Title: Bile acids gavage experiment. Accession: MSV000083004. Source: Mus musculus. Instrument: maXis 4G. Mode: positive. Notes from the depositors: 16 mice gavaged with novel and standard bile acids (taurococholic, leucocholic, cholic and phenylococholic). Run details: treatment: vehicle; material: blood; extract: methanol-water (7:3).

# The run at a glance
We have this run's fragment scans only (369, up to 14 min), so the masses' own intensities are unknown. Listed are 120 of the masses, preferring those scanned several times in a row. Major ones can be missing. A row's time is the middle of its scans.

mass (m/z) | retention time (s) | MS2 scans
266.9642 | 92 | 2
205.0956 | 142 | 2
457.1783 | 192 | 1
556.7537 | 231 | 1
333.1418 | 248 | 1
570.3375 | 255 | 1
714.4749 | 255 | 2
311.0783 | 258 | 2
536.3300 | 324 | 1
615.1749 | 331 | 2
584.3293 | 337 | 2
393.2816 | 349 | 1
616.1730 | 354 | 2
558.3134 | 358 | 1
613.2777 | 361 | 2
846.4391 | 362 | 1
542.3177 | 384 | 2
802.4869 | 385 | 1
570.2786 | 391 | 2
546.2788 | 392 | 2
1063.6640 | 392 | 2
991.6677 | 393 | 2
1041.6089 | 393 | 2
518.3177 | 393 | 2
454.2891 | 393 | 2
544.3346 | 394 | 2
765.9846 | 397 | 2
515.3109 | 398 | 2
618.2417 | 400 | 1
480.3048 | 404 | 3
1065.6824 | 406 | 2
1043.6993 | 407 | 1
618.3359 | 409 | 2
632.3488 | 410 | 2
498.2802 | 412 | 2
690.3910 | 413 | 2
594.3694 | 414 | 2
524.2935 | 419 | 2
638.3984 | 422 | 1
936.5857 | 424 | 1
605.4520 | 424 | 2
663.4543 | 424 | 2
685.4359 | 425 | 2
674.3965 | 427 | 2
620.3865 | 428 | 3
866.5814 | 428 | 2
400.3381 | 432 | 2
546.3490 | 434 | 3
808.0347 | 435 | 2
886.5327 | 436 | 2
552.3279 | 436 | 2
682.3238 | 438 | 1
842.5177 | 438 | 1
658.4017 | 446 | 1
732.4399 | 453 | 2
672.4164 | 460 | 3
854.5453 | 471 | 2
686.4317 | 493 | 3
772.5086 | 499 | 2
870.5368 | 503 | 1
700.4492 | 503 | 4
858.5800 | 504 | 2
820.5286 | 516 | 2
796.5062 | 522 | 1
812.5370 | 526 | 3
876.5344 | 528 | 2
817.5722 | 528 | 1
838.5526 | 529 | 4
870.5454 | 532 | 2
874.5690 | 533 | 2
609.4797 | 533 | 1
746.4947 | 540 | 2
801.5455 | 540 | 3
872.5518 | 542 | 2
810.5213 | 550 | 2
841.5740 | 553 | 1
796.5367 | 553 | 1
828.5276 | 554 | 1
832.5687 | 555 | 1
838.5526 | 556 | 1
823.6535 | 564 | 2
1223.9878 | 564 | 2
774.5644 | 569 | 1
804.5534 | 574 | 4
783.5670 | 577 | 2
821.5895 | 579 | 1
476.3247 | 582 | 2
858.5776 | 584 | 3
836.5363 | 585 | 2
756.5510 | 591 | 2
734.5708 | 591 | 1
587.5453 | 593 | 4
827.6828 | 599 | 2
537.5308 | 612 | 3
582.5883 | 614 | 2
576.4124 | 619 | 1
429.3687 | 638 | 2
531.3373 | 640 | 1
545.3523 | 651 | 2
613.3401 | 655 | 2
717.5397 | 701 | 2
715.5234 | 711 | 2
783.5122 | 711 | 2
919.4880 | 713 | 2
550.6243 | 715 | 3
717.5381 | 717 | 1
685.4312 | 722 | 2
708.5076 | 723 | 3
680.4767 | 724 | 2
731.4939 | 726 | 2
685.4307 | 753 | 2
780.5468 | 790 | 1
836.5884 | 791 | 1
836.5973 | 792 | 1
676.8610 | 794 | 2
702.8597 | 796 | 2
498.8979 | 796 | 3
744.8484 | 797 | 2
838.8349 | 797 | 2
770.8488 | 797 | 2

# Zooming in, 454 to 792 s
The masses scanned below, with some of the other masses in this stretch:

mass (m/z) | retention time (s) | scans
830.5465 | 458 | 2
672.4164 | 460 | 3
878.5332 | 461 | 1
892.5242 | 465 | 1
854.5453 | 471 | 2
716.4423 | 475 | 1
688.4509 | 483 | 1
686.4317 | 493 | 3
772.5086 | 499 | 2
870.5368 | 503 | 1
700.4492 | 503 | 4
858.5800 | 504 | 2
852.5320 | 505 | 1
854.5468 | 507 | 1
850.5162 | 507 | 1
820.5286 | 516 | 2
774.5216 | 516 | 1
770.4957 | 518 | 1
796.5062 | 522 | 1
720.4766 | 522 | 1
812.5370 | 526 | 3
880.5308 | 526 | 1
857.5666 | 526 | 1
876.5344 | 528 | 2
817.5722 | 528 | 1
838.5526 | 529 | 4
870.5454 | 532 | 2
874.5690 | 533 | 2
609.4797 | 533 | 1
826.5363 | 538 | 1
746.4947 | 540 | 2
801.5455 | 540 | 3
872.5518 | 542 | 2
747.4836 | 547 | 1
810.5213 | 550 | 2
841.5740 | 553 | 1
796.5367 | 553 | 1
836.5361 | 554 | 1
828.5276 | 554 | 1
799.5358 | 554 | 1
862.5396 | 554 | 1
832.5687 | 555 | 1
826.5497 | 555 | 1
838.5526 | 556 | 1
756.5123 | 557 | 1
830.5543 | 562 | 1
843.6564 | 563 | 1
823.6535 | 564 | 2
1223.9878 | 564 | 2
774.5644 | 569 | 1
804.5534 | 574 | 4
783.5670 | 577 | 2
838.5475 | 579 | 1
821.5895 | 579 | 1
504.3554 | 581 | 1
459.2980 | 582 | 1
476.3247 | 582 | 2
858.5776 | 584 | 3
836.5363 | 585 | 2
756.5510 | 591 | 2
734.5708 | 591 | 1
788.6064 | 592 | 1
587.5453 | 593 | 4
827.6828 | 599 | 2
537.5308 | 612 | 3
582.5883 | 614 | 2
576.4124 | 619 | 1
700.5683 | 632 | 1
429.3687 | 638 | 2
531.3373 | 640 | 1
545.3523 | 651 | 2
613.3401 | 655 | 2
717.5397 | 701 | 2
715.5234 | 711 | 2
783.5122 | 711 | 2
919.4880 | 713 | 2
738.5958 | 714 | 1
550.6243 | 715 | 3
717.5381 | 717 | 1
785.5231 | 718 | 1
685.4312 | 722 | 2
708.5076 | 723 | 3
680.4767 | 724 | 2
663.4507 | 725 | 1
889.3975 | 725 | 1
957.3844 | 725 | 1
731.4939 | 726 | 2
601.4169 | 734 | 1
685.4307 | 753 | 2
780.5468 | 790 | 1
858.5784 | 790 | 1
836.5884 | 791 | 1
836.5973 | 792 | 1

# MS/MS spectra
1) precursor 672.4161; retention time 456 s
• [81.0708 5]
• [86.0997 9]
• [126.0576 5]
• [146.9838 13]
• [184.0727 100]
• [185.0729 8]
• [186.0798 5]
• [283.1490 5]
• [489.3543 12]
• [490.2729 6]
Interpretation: Ion formula probably C33H64NNaO9P+.
Peak formulas, by exact mass: m/z 81.0708 C6H9+; m/z 146.9838 C4H4O4P+; m/z 283.1490 C22H19+; m/z 489.3543 C28H50NaO5+

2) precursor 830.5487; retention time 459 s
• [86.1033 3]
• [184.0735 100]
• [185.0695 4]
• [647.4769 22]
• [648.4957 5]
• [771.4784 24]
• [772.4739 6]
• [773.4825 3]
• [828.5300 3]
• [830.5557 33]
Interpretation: Ion formula probably C44H81NO11P+. A better scan would help confirm this.
Peak formulas, by exact mass: m/z 771.4784 C41H72O11P+ (C3H9N lost); m/z 772.4739 C40H71NO11P+ (C4H10 lost); m/z 830.5557 C44H81NO11P+ (precursor)

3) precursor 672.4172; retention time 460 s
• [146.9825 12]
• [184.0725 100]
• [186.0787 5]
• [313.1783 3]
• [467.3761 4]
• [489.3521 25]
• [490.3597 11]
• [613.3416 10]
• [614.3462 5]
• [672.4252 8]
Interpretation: Ion formula probably C33H64NNaO9P+.
Peak formulas, by exact mass: m/z 146.9825 C2H5NaO4P+; m/z 672.4252 C33H64NNaO9P+ (precursor)

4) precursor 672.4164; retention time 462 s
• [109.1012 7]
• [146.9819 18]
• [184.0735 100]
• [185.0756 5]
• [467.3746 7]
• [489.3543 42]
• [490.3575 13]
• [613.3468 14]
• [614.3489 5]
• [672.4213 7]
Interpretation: Ion formula probably C33H64NNaO9P+.
Peak formulas, by exact mass: m/z 109.1012 C8H13+; m/z 146.9819 C2H5NaO4P+; m/z 489.3543 C28H50NaO5+; m/z 613.3468 C30H55NaO9P+ (C3H9N lost); m/z 672.4213 C33H64NNaO9P+ (precursor)

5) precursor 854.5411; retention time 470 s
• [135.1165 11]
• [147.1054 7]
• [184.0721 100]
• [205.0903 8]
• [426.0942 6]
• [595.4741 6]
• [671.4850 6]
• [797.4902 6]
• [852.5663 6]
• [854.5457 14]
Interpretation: Fragments with one fitting formula: 135.1165 C10H15+. No formula scored well. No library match.

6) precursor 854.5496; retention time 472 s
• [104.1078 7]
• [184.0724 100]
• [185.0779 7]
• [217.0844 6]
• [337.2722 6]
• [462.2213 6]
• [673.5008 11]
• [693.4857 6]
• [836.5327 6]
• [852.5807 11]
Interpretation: Ion formula probably C46H81NO11P+.
Peak formulas, by exact mass: m/z 104.1078 C5H14NO+; m/z 217.0844 C6H18O6P+; m/z 337.2722 C21H37O3+; m/z 693.4857 C40H70O7P+

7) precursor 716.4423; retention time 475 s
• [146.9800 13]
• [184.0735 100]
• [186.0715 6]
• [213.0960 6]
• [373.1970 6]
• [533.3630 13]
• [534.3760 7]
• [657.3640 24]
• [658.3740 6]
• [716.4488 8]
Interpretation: Ion formula probably C37H67NO10P+. A better scan would help confirm this.
Peak formulas, by exact mass: m/z 146.9800 C3HNO6+•; m/z 213.0960 C7H17O7+; m/z 658.3740 C33H57NO10P+ (C4H10 lost); m/z 716.4488 C37H67NO10P+ (precursor)

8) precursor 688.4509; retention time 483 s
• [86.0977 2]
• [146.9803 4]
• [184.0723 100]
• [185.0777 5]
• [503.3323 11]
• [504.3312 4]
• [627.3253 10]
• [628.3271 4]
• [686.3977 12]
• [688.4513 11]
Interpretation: Ion formula probably C36H67NO9P+.
Peak formulas, by exact mass: m/z 503.3323 C23H52O9P+; m/z 688.4513 C36H67NO9P+ (precursor)

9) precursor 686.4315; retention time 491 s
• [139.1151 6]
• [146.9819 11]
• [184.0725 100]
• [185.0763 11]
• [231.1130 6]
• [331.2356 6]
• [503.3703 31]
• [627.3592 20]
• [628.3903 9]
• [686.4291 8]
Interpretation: The ion is C34H66NNaO9P+. Likely class: Glycerophospholipids.
Peak formulas, by exact mass: m/z 146.9819 C2H5NaO4P+

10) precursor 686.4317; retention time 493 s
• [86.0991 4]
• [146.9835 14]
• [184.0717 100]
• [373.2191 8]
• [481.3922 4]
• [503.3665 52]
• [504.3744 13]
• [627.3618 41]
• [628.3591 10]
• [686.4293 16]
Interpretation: The ion is C34H66NNaO9P+. Likely class: Glycerophospholipids.
Peak formulas, by exact mass: m/z 146.9835 C4H4O4P+; m/z 627.3618 C31H57NaO9P+ (C3H9N lost); m/z 628.3591 C30H56NNaO9P+ (C4H10 lost)

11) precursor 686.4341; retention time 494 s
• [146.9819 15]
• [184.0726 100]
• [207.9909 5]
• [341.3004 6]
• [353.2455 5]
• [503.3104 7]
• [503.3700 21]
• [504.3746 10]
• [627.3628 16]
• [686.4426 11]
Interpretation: The ion is C34H66NNaO9P+. Likely class: Glycerophospholipids.
Peak formulas, by exact mass: m/z 146.9819 C2H5NaO4P+; m/z 627.3628 C31H57NaO9P+ (C3H9N lost); m/z 686.4426 C34H66NNaO9P+ (precursor)

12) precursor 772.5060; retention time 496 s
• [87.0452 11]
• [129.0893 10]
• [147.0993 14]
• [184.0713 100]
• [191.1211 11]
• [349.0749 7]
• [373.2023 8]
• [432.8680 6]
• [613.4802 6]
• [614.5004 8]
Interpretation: Ion formula probably C41H75NO10P+.

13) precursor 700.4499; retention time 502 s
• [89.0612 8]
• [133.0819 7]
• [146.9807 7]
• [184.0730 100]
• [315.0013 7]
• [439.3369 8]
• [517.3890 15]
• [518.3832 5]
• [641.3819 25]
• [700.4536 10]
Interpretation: The ion is C35H68NNaO9P+. Likely class: Glycerophospholipids.
Peak formulas, by exact mass: m/z 518.3832 C29H53NNaO5+; m/z 641.3819 C32H59NaO9P+ (C3H9N lost); m/z 700.4536 C35H68NNaO9P+ (precursor)

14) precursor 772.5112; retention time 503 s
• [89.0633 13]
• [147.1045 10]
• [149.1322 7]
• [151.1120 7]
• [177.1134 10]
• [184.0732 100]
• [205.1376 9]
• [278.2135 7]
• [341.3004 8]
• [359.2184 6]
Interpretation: Tentatively the lipid PS 35:3 (C41H74NO10P, [M+H]+).
Peak formulas, by exact mass: m/z 147.1045 C10H13N+•; m/z 149.1322 C11H17+; m/z 151.1120 C10H15O+; m/z 278.2135 C17H28NO2+; m/z 359.2184 C15H36O7P+

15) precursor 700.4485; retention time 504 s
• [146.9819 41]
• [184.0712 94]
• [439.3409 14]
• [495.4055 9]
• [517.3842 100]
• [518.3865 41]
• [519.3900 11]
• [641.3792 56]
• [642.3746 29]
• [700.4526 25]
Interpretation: The ion is C35H68NNaO9P+. Likely class: Glycerophospholipids.
Peak formulas, by exact mass: m/z 146.9819 C2H5NaO4P+; m/z 641.3792 C32H59NaO9P+ (C3H9N lost); m/z 642.3746 C31H58NNaO9P+ (C4H10 lost); m/z 700.4526 C35H68NNaO9P+ (precursor)

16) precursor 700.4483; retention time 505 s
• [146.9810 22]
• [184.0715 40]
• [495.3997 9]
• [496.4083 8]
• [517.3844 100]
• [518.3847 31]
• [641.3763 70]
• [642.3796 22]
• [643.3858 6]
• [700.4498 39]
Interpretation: Likely formula C35H68NO9P ([M+Na]+, ion C35H68NNaO9P+). Likely class: Glycerophospholipids.
Peak formulas, by exact mass: m/z 146.9810 C2H5NaO4P+; m/z 518.3847 C29H53NNaO5+; m/z 641.3763 C32H59NaO9P+ (C3H9N lost); m/z 700.4498 C35H68NNaO9P+ (precursor)

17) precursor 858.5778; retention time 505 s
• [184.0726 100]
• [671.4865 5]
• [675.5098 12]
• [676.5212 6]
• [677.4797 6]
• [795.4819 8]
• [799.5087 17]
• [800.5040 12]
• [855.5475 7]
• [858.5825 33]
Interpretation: Ion formula probably C46H85NO11P+. A better scan would help confirm this.
Peak formulas, by exact mass: m/z 671.4865 C34H72O10P+; m/z 799.5087 C43H76O11P+ (C3H9N lost); m/z 800.5040 C42H75NO11P+ (C4H10 lost); m/z 858.5825 C46H85NO11P+ (precursor)

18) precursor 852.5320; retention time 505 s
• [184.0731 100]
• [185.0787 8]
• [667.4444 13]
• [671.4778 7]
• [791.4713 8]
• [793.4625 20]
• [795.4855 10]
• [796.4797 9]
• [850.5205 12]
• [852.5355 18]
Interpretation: Ion formula probably C46H79NO11P+. A better scan would help confirm this.
Peak formulas, by exact mass: m/z 793.4625 C43H70O11P+ (C3H9N lost); m/z 795.4855 C43H72O11P+ (C3H7N lost); m/z 796.4797 C42H71NO11P+ (C4H8 lost); m/z 852.5355 C46H79NO11P+ (precursor)

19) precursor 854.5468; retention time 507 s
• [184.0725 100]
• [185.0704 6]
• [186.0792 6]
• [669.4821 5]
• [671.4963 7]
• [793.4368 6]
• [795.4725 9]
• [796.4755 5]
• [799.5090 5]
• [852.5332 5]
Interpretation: Ion formula probably C46H81NO11P+.
Ranked candidates for C46H80NO11P [M+H]+: PC(18:4(6Z,9Z,12Z,15Z)/PGF1alpha), CCC=CCC=CCC=CCC=CCCCCC(=O)OCC(COP(=O)([O-])OCC[N+](C)(C)C)OC(=O)CCCCCCC1C(O)CC(O)C1C=CC(O)CCCCC, p=7%; CCC=CCC(O)C=CC1C2CC(OO2)C1CC=CCCCC(=O)OC(COC(=O)CCCCCCCC=CCCCCCCCC)COP(=O)([O-])OCC[N+](C)(C)C, p=5%; not listed, p=88%
Peak formulas, by exact mass: m/z 796.4755 C42H71NO11P+ (C4H10 lost); m/z 799.5090 C43H76O11P+ (C3H5N lost)

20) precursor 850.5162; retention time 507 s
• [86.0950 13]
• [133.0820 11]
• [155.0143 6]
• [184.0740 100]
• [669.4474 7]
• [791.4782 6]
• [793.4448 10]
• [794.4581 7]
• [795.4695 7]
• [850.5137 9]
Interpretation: Ion formula probably C46H77NO11P+. Likely class: Glycerophospholipids.
Peak formulas, by exact mass: m/z 794.4581 C42H69NO11P+ (C4H8 lost)

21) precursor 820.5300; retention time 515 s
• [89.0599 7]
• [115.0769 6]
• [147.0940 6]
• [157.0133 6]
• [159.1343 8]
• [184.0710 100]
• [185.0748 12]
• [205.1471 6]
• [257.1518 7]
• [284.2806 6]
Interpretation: Ion formula probably C42H79NO12P+.

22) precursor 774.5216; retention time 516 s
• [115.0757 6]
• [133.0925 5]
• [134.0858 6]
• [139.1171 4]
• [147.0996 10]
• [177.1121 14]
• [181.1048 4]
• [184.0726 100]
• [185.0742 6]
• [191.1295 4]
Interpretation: Likely the lipid PS 35:2 (C41H76NO10P, [M+H]+).
Peak formulas, by exact mass: m/z 115.0757 C6H11O2+; m/z 191.1295 C9H19O4+

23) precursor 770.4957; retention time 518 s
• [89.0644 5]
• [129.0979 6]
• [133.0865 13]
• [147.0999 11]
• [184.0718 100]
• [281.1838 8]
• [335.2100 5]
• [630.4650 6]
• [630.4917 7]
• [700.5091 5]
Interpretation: Ion formula probably C41H73NO10P+. A better scan would help confirm this.

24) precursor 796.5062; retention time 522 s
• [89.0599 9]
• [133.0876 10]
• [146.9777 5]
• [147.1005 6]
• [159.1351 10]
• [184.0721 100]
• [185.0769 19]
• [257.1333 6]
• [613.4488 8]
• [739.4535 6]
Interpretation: Ion formula probably C41H76NNaO10P+. This ion alone may not settle the call.
Peak formulas, by exact mass: m/z 257.1333 C20H17+; m/z 739.4535 C38H69NaO10P+ (C3H7N lost)

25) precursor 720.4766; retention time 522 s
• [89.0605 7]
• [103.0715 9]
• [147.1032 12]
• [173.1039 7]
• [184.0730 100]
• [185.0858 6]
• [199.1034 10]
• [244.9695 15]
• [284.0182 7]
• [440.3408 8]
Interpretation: Likely the lipid PS 31:1 (C37H70NO10P, [M+H]+).
Peak formulas, by exact mass: m/z 244.9695 C4H6O10P+; m/z 440.3408 C25H46NO5+

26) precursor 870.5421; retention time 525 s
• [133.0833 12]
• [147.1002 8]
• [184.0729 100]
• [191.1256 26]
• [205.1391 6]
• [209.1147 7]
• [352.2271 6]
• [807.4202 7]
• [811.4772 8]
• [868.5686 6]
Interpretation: Ion formula probably C46H81NO12P+. Likely class: Glycerophospholipids.
Peak formulas, by exact mass: m/z 811.4772 C43H72O12P+ (C3H9N lost)

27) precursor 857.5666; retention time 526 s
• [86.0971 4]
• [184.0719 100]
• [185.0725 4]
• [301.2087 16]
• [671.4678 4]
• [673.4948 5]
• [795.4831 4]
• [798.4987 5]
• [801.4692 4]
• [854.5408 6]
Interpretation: Ion formula probably C46H83NO11P+. What was isolated is the M+1 isotope of that ion.

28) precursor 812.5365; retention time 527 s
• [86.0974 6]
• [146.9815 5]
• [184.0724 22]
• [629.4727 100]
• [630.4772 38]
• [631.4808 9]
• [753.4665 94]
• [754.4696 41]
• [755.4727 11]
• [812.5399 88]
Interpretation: Tentatively the lipid PC 34:2;O2 (C42H80NO10P, [M+Na]+).
Peak formulas, by exact mass: m/z 86.0974 C5H12N+; m/z 146.9815 C2H5NaO4P+; m/z 753.4665 C39H71NaO10P+ (C3H9N lost); m/z 812.5399 C42H80NNaO10P+ (precursor)

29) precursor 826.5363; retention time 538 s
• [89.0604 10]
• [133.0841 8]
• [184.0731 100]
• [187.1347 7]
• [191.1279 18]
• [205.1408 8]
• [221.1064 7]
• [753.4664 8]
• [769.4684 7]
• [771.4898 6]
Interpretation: [M+H]+ of PC 40:10, C48H76NO8P (rule-based lipid annotation).
Peak formulas, by exact mass: m/z 191.1279 C9H19O4+

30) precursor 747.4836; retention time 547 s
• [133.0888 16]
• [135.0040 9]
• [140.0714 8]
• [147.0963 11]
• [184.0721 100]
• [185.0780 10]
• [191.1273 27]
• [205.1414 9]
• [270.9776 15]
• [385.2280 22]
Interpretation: Fragments with one fitting formula: 140.0714 C7H10NO2+. No formula scored well. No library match.

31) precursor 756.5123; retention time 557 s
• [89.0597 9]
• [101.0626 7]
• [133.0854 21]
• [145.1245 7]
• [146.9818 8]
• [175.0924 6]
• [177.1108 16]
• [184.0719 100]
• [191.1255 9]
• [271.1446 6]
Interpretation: Ion formula probably C41H75NO9P+. Likely class: Glycerophospholipids.
Peak formulas, by exact mass: m/z 271.1446 C14H24O3P+

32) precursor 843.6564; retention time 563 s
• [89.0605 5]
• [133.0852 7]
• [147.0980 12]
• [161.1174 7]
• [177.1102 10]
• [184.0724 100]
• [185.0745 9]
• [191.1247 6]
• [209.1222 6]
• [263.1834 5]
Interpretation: Ion formula probably C47H92N2O8P+.
Peak formulas, by exact mass: m/z 161.1174 C8H17O3+

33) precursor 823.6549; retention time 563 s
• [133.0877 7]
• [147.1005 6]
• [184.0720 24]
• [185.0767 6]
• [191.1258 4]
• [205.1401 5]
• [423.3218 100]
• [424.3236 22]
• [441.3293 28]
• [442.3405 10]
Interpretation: The ion is C54H88NaO4+. Likely class: Steroids and steroid derivatives.
Peak formulas, by exact mass: m/z 423.3218 C27H44NaO2+

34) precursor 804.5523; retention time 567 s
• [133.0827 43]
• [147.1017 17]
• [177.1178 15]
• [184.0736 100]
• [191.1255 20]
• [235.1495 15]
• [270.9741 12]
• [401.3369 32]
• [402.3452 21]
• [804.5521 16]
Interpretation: Fragments are those of a phosphatidylcholine. Mass fits PC 38:7, C46H78NO8P, as [M+H]+.
Peak formulas, by exact mass: m/z 147.1017 C7H15O3+; m/z 235.1495 C18H19+; m/z 804.5521 C46H79NO8P+ (precursor)

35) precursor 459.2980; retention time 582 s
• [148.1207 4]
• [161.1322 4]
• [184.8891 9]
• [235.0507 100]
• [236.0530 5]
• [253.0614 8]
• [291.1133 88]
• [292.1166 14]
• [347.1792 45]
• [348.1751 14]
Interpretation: Likely formula C28H43O3P ([M+H]+, ion C28H44O3P+). Likely class: Benzene and substituted derivatives.
Ranked candidates for C28H43O3P [M+H]+: bis(2,4-ditert-butylphenyl) hydrogen phosphite, CC(C)(C)c1ccc(OP(O)Oc2ccc(C(C)(C)C)cc2C(C)(C)C)c(C(C)(C)C)c1, p=49%; bis(3,5-ditert-butylphenyl) hydrogen phosphite, CC(C)(C)c1cc(OP(O)Oc2cc(C(C)(C)C)cc(C(C)(C)C)c2)cc(C(C)(C)C)c1, p=3%; bis(3,4-ditert-butylphenyl) hydrogen phosphite, CC(C)(C)c1ccc(OP(O)Oc2ccc(C(C)(C)C)c(C(C)(C)C)c2)cc1C(C)(C)C, p=3%; not listed, p=45%
Peak formulas, by exact mass: m/z 235.0507 C12H12O3P+; m/z 291.1133 C16H20O3P+; m/z 347.1792 C20H28O3P+

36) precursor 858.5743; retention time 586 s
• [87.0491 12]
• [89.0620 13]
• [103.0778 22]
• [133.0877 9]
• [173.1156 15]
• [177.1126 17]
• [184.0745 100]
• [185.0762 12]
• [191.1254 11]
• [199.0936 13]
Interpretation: Ion formula probably C46H85NO11P+. A better scan would help confirm this.

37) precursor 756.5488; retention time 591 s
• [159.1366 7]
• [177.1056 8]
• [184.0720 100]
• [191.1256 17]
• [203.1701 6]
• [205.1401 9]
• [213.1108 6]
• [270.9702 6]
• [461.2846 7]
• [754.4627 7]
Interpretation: The ion is C42H79NO8P+. Likely class: Glycerophospholipids.
Peak formulas, by exact mass: m/z 213.1108 C11H17O4+

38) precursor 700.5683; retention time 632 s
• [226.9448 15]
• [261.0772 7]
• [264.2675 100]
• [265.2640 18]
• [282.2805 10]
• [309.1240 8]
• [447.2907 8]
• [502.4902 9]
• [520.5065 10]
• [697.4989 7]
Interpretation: The fragments point to hexosylceramide: HexCer 18:1;O2/16:0, C40H77NO8, [M+H]+. Double-bond positions are not determined.
Peak formulas, by exact mass: m/z 264.2675 C18H34N+; m/z 282.2805 C18H36NO+; m/z 520.5065 C34H66NO2+

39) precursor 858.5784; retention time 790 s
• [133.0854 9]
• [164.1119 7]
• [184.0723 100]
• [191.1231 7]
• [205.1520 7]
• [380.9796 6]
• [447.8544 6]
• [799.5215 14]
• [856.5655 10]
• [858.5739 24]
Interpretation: Likely formula C46H84NO11P ([M+H]+, ion C46H85NO11P+). Likely class: Glycerophospholipids.

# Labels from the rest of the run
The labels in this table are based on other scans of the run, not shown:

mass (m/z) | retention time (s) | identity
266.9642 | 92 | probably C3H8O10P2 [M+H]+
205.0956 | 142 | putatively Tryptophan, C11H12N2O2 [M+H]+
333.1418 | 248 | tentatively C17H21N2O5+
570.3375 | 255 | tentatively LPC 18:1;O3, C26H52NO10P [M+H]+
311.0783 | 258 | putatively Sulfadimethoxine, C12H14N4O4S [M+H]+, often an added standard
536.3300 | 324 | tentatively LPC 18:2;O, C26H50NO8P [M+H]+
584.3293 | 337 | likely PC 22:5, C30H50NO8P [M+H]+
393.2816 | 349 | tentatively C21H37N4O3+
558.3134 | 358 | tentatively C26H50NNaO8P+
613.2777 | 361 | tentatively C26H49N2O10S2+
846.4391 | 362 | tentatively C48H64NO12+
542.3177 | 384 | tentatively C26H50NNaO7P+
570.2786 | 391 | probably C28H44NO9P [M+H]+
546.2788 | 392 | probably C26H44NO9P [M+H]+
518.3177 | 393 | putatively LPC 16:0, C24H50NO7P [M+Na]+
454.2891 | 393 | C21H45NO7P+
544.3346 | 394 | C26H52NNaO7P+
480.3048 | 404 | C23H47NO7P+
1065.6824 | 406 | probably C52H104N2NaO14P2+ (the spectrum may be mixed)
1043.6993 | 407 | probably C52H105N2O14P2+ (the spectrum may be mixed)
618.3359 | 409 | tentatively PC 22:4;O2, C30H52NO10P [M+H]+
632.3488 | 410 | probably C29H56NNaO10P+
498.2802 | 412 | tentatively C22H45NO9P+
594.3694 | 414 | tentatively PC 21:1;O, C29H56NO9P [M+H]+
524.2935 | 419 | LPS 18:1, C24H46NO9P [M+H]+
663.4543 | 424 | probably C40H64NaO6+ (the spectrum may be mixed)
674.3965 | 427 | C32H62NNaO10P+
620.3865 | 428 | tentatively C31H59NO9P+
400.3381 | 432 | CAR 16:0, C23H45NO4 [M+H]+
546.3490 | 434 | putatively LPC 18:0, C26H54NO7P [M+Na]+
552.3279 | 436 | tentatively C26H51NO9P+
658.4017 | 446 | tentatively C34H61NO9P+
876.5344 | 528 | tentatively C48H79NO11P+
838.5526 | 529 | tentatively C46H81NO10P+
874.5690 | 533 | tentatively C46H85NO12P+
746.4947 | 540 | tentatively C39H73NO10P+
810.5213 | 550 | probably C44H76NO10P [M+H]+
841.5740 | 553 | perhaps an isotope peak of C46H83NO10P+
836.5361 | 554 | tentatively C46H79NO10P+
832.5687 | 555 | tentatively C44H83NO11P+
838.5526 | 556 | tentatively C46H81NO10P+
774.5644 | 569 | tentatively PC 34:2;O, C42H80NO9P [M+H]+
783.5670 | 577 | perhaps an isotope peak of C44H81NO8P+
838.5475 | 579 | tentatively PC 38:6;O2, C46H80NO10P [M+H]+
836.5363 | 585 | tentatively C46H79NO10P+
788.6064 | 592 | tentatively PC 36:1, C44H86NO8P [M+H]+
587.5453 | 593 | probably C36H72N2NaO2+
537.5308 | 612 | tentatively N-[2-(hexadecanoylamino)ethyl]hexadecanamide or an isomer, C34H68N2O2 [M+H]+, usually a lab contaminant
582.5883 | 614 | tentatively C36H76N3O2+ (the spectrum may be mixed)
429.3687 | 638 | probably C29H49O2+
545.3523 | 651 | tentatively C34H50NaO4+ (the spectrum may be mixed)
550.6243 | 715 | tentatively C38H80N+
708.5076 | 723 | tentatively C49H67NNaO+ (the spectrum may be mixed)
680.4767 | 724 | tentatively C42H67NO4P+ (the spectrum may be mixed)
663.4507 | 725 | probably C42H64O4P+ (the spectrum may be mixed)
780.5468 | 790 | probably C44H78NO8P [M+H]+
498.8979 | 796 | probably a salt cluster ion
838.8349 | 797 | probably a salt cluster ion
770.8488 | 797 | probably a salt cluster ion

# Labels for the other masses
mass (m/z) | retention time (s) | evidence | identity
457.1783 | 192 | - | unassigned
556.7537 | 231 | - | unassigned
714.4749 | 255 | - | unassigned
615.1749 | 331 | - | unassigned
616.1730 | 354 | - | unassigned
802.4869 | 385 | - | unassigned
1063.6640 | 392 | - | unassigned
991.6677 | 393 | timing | probably [2M+H]+ of the molecule that gives 518.3177 (putatively LPC 16:0)
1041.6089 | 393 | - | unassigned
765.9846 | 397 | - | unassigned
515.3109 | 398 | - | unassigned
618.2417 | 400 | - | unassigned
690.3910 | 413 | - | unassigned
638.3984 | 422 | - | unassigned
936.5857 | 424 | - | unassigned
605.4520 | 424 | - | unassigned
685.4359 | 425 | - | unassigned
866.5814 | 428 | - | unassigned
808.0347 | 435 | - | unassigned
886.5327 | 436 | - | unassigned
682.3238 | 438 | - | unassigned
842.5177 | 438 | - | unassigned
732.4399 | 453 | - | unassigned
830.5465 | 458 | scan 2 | tentatively C44H81NO11P+
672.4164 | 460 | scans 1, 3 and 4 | tentatively C33H64NNaO9P+
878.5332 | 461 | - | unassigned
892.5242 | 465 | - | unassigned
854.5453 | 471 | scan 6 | tentatively C46H81NO11P+
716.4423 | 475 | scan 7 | tentatively C37H67NO10P+
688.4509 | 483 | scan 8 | tentatively C36H67NO9P+
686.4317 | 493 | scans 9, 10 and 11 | C34H66NNaO9P+
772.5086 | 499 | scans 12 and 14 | tentatively PS 35:3, C41H74NO10P [M+H]+
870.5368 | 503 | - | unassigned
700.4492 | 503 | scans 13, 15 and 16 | probably C35H68NO9P [M+Na]+
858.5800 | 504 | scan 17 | tentatively C46H85NO11P+
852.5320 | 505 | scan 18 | tentatively C46H79NO11P+
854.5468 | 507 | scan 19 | tentatively C46H81NO11P+
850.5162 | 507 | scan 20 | tentatively C46H77NO11P+
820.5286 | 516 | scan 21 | tentatively C42H79NO12P+
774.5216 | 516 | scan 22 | likely PS 35:2, C41H76NO10P [M+H]+
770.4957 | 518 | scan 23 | tentatively C41H73NO10P+
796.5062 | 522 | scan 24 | tentatively C41H76NNaO10P+
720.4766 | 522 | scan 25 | likely PS 31:1, C37H70NO10P [M+H]+
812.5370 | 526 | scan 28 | tentatively PC 34:2;O2, C42H80NO10P [M+Na]+
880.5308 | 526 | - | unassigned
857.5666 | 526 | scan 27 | perhaps an isotope peak of C46H83NO11P+
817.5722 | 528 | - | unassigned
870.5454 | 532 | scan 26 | tentatively C46H81NO12P+
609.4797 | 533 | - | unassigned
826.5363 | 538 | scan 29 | PC 40:10, C48H76NO8P [M+H]+
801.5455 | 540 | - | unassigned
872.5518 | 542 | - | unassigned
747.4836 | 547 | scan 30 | unassigned
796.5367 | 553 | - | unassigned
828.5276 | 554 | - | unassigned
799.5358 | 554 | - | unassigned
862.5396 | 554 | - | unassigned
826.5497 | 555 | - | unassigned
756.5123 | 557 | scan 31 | tentatively C41H75NO9P+
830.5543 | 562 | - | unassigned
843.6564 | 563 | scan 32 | tentatively C47H92N2O8P+
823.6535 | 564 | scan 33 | C54H88NaO4+
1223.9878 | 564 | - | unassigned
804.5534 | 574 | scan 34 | PC 38:7, C46H78NO8P [M+H]+
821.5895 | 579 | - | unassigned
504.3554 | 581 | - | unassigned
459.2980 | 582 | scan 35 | probably C28H43O3P [M+H]+
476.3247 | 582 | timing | probably [M+NH4]+ of the molecule that gives 459.2980 (C28H43O3P)
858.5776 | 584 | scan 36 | tentatively C46H85NO11P+
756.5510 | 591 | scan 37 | C42H79NO8P+
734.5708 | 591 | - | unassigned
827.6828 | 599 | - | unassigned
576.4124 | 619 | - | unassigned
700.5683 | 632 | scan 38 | HexCer 18:1;O2/16:0, C40H77NO8 [M+H]+
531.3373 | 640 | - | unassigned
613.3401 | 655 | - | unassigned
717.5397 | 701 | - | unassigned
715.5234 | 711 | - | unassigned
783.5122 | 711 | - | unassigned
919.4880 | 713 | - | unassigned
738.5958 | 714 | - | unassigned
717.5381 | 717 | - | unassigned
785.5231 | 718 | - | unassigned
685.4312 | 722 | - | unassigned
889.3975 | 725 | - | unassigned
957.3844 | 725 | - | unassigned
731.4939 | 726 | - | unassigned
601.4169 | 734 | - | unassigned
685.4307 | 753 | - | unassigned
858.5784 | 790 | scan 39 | probably C46H84NO11P [M+H]+
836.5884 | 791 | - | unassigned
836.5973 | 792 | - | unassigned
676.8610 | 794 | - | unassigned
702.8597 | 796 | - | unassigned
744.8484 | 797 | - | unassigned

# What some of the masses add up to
- At 393 s, 2 masses probably come from one molecule, putatively LPC 16:0 (C24H50NO7P): 518.3177 [M+Na]+ and 991.6677 [2M+H]+.
- At 582 s, 2 masses probably come from one molecule, C28H43O3P: 459.2980 [M+H]+ and 476.3247 [M+NH4]+.